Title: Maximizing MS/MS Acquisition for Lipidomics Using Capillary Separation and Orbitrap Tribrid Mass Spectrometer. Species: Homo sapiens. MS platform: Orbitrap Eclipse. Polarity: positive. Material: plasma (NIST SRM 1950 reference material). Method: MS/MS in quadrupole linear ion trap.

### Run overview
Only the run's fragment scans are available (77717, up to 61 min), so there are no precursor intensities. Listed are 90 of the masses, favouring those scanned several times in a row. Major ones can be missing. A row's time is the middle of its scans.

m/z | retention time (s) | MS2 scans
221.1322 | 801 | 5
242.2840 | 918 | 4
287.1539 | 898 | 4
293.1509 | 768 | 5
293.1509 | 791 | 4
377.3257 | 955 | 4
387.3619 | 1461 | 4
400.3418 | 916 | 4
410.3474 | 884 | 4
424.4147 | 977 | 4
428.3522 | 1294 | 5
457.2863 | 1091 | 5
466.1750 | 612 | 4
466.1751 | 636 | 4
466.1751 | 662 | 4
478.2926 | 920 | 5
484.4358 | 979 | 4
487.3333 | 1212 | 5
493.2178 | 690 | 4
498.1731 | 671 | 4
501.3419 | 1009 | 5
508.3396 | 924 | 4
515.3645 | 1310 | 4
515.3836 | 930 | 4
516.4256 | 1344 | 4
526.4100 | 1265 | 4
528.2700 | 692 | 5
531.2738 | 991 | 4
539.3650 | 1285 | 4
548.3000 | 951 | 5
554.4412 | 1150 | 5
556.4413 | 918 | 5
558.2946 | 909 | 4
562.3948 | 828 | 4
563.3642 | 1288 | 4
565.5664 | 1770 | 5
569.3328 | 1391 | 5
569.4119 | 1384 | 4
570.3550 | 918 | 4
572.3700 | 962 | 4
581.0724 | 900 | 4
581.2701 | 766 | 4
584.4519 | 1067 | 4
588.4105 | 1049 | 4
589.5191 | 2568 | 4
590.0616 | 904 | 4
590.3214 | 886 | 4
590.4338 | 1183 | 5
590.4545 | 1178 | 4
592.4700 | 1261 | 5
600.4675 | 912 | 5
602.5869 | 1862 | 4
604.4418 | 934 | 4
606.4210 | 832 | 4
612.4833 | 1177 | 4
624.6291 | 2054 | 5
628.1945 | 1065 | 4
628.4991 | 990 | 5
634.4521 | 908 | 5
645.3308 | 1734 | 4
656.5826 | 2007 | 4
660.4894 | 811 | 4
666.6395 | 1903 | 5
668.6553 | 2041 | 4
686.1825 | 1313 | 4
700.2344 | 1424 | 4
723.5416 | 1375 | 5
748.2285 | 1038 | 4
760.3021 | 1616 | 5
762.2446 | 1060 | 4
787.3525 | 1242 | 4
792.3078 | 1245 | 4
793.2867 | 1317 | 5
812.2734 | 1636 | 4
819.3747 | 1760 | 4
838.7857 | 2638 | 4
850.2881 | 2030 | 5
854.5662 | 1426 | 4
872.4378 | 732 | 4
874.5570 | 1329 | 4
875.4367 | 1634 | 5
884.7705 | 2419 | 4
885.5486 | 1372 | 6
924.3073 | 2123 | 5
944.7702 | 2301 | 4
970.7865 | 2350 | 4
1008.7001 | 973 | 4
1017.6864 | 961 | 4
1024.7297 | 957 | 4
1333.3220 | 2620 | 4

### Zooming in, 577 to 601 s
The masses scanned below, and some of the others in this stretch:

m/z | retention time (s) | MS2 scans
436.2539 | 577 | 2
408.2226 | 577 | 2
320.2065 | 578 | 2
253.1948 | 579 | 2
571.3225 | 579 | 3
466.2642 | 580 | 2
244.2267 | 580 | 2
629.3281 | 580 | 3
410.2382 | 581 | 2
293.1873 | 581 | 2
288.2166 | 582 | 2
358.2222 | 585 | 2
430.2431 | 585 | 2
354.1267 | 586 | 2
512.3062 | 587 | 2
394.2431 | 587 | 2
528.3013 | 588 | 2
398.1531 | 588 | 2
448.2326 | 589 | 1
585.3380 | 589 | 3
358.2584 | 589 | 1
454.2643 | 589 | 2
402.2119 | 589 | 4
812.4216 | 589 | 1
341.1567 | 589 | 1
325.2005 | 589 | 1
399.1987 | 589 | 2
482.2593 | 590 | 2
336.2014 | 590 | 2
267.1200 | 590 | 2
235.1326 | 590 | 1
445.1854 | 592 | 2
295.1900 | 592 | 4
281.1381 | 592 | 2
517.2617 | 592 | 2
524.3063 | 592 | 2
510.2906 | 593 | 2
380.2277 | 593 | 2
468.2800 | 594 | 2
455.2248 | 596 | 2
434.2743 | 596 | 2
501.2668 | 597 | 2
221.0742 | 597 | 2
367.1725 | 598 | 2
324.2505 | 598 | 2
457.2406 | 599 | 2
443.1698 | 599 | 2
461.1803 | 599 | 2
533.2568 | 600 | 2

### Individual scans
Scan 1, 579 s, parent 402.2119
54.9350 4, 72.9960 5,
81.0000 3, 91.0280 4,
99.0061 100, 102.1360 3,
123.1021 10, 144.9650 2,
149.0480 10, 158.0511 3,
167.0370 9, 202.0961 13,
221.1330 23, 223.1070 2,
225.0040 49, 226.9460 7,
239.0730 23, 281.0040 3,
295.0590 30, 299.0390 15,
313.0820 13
Reads as siloxane background ion. This scan alone may not settle the call.

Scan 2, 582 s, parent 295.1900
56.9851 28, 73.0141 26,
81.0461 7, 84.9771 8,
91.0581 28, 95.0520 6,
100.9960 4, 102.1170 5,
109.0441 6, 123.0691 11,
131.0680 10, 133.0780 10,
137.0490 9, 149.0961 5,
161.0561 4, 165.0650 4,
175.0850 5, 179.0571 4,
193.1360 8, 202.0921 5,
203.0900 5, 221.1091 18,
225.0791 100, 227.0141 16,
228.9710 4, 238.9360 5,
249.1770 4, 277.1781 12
Reads as siloxane background ion. This scan alone may not settle the call.

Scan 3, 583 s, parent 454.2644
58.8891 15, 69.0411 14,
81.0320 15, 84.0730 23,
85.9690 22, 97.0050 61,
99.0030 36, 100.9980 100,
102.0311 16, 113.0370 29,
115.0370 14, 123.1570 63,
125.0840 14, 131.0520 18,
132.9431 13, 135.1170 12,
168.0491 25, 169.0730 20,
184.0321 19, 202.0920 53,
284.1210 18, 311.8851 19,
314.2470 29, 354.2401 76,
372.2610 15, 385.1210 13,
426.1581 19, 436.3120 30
No confident match or formula.

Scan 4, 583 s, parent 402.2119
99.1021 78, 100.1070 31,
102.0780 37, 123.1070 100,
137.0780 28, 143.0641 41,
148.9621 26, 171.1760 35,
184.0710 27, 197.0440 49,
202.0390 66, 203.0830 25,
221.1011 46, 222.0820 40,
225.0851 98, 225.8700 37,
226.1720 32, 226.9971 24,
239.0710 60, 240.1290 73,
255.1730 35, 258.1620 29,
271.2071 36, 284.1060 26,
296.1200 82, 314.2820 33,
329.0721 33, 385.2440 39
Reads as siloxane background ion. This scan alone may not settle the call.

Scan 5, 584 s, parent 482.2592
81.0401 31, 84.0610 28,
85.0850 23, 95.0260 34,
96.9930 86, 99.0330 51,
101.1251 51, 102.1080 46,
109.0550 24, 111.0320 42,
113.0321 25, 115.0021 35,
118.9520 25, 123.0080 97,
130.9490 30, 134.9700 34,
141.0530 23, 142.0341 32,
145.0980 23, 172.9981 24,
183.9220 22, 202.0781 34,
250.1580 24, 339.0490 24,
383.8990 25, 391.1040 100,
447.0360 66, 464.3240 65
Unknown.

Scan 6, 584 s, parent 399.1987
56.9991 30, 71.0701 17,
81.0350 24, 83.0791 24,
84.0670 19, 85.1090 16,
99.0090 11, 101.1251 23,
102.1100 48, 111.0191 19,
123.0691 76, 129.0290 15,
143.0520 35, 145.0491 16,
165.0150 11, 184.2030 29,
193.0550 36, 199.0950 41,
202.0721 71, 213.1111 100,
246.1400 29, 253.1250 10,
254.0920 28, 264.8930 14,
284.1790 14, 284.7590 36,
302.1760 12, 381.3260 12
Tentative composition C18H32NaO8+. Some main peaks are unassigned, so the spectrum may be mixed.

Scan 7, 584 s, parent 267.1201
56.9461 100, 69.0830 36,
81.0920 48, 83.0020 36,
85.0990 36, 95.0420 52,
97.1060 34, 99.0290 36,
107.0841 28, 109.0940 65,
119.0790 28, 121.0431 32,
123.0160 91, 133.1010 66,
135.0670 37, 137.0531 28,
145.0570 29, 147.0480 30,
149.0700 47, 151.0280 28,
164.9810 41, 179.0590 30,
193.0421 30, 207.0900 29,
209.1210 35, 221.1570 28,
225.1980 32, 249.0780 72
Not annotated.

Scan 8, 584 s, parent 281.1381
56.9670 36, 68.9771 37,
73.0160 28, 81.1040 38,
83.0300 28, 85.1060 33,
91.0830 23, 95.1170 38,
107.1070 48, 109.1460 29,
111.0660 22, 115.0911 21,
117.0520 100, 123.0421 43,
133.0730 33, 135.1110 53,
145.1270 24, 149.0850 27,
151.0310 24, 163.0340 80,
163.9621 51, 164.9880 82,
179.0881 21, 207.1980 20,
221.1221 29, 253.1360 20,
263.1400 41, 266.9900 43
Tentative composition C15H21O5+. This scan alone may not settle the call.

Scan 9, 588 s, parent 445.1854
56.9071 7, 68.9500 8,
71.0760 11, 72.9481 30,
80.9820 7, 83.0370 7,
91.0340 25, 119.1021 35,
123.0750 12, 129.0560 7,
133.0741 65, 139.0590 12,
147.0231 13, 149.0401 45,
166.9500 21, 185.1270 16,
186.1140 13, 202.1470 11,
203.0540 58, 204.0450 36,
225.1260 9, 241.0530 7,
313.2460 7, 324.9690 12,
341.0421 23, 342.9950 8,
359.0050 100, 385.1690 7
Reads as siloxane background ion. This scan alone may not settle the call.

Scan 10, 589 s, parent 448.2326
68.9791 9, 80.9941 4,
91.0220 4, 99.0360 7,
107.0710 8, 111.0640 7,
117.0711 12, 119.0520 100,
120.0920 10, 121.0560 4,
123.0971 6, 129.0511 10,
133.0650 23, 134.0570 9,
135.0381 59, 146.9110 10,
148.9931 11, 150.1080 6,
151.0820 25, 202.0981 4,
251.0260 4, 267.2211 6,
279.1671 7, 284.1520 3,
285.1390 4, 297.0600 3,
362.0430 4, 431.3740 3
Tentative composition C24H34NO7+. This scan alone may not settle the call. Some main peaks are unassigned, so the spectrum may be mixed.

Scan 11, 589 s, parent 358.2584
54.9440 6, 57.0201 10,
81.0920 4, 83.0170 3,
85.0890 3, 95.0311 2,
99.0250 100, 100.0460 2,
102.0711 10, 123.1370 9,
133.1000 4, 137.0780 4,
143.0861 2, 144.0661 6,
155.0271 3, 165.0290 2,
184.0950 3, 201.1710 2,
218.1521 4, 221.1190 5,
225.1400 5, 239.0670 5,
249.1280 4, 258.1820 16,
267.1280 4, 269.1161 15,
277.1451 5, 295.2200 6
Tentative composition C19H36NO5+. This scan alone may not settle the call. Some main peaks are unassigned, so the spectrum may be mixed.

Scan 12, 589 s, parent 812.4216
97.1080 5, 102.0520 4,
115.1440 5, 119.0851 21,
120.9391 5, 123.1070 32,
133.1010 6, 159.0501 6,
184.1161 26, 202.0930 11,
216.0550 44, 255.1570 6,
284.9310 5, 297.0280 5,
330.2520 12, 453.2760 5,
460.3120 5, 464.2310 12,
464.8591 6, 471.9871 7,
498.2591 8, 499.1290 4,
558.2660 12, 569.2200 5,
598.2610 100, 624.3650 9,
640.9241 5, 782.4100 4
Not annotated.

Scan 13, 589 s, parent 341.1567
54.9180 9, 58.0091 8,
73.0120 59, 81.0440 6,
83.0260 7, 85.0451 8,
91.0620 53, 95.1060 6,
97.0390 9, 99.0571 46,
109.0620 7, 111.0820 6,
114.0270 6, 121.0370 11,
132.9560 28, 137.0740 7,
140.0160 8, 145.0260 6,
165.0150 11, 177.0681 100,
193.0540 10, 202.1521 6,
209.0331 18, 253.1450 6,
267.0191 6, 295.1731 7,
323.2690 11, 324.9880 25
No annotation.

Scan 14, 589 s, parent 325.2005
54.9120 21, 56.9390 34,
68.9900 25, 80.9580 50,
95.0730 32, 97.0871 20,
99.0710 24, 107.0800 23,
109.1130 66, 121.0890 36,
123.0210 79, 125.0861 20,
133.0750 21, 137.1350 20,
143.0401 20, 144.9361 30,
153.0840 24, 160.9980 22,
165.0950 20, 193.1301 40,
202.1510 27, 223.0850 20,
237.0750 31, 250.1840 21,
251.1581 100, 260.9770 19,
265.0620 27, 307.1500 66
No confident match or formula.

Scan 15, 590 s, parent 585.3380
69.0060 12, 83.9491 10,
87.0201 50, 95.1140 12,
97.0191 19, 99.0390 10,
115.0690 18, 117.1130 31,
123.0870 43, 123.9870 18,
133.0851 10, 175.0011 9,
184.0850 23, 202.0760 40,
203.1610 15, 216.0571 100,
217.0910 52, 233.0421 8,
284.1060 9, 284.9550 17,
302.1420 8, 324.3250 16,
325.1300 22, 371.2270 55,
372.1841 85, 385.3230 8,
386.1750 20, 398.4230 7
Not annotated.

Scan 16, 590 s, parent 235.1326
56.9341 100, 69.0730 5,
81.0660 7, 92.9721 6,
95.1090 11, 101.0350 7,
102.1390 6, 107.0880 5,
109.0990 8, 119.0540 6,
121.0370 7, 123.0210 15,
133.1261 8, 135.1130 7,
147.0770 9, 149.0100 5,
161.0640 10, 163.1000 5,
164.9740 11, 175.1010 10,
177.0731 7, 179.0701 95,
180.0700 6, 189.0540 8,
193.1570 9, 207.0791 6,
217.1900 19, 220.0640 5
Precursor loses C4H8 to 179.0701.

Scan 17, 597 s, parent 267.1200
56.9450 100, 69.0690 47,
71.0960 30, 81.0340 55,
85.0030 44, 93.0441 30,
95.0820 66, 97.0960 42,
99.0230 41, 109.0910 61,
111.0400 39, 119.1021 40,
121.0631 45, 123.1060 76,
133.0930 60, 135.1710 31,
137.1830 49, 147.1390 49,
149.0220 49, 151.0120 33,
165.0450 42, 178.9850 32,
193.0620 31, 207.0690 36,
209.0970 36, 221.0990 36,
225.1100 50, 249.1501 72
Unassigned.

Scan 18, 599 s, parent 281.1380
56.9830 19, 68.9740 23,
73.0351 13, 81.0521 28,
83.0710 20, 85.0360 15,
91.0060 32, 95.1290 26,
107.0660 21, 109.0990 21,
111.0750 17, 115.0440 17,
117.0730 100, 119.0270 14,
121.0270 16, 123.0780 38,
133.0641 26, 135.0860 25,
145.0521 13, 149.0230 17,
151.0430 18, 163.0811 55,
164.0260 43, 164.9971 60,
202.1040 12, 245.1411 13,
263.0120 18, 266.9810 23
Tentative composition C15H21O5+. This scan alone may not settle the call.

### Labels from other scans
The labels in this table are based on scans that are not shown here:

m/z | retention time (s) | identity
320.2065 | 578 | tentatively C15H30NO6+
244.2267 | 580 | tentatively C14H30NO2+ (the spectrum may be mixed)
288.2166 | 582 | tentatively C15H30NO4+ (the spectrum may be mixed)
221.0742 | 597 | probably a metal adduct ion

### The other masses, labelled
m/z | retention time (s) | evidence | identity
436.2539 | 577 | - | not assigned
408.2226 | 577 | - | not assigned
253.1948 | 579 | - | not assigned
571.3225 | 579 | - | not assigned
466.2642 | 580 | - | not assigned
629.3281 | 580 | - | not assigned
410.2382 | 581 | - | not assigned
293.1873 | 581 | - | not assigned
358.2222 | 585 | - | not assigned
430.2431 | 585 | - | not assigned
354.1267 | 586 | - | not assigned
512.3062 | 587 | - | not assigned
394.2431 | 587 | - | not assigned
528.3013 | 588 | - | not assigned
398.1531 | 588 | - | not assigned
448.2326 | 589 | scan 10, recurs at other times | tentatively C24H34NO7+ (the spectrum may be mixed) (perhaps background, or a peak's tail)
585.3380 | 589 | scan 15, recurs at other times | not assigned (perhaps background, or a peak's tail)
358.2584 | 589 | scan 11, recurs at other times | tentatively C19H36NO5+ (the spectrum may be mixed) (perhaps background, or a peak's tail)
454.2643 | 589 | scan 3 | not assigned
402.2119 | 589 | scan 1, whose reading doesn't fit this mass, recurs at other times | not assigned (perhaps background, or a peak's tail)
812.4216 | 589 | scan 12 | not assigned
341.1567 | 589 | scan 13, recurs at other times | not assigned (perhaps background, or a peak's tail)
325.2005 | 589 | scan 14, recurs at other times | not assigned (perhaps background, or a peak's tail)
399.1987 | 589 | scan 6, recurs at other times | tentatively C18H32NaO8+ (the spectrum may be mixed) (perhaps background, or a peak's tail)
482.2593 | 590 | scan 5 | not assigned
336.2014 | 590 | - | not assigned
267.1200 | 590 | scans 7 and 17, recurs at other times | not assigned (perhaps background, or a peak's tail)
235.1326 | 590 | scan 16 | not assigned
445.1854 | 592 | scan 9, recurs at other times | probably a siloxane background ion (perhaps background, or a peak's tail)
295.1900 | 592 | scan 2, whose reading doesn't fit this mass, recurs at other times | not assigned (perhaps background, or a peak's tail)
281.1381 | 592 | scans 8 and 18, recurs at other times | tentatively C15H21O5+ (perhaps background, or a peak's tail)
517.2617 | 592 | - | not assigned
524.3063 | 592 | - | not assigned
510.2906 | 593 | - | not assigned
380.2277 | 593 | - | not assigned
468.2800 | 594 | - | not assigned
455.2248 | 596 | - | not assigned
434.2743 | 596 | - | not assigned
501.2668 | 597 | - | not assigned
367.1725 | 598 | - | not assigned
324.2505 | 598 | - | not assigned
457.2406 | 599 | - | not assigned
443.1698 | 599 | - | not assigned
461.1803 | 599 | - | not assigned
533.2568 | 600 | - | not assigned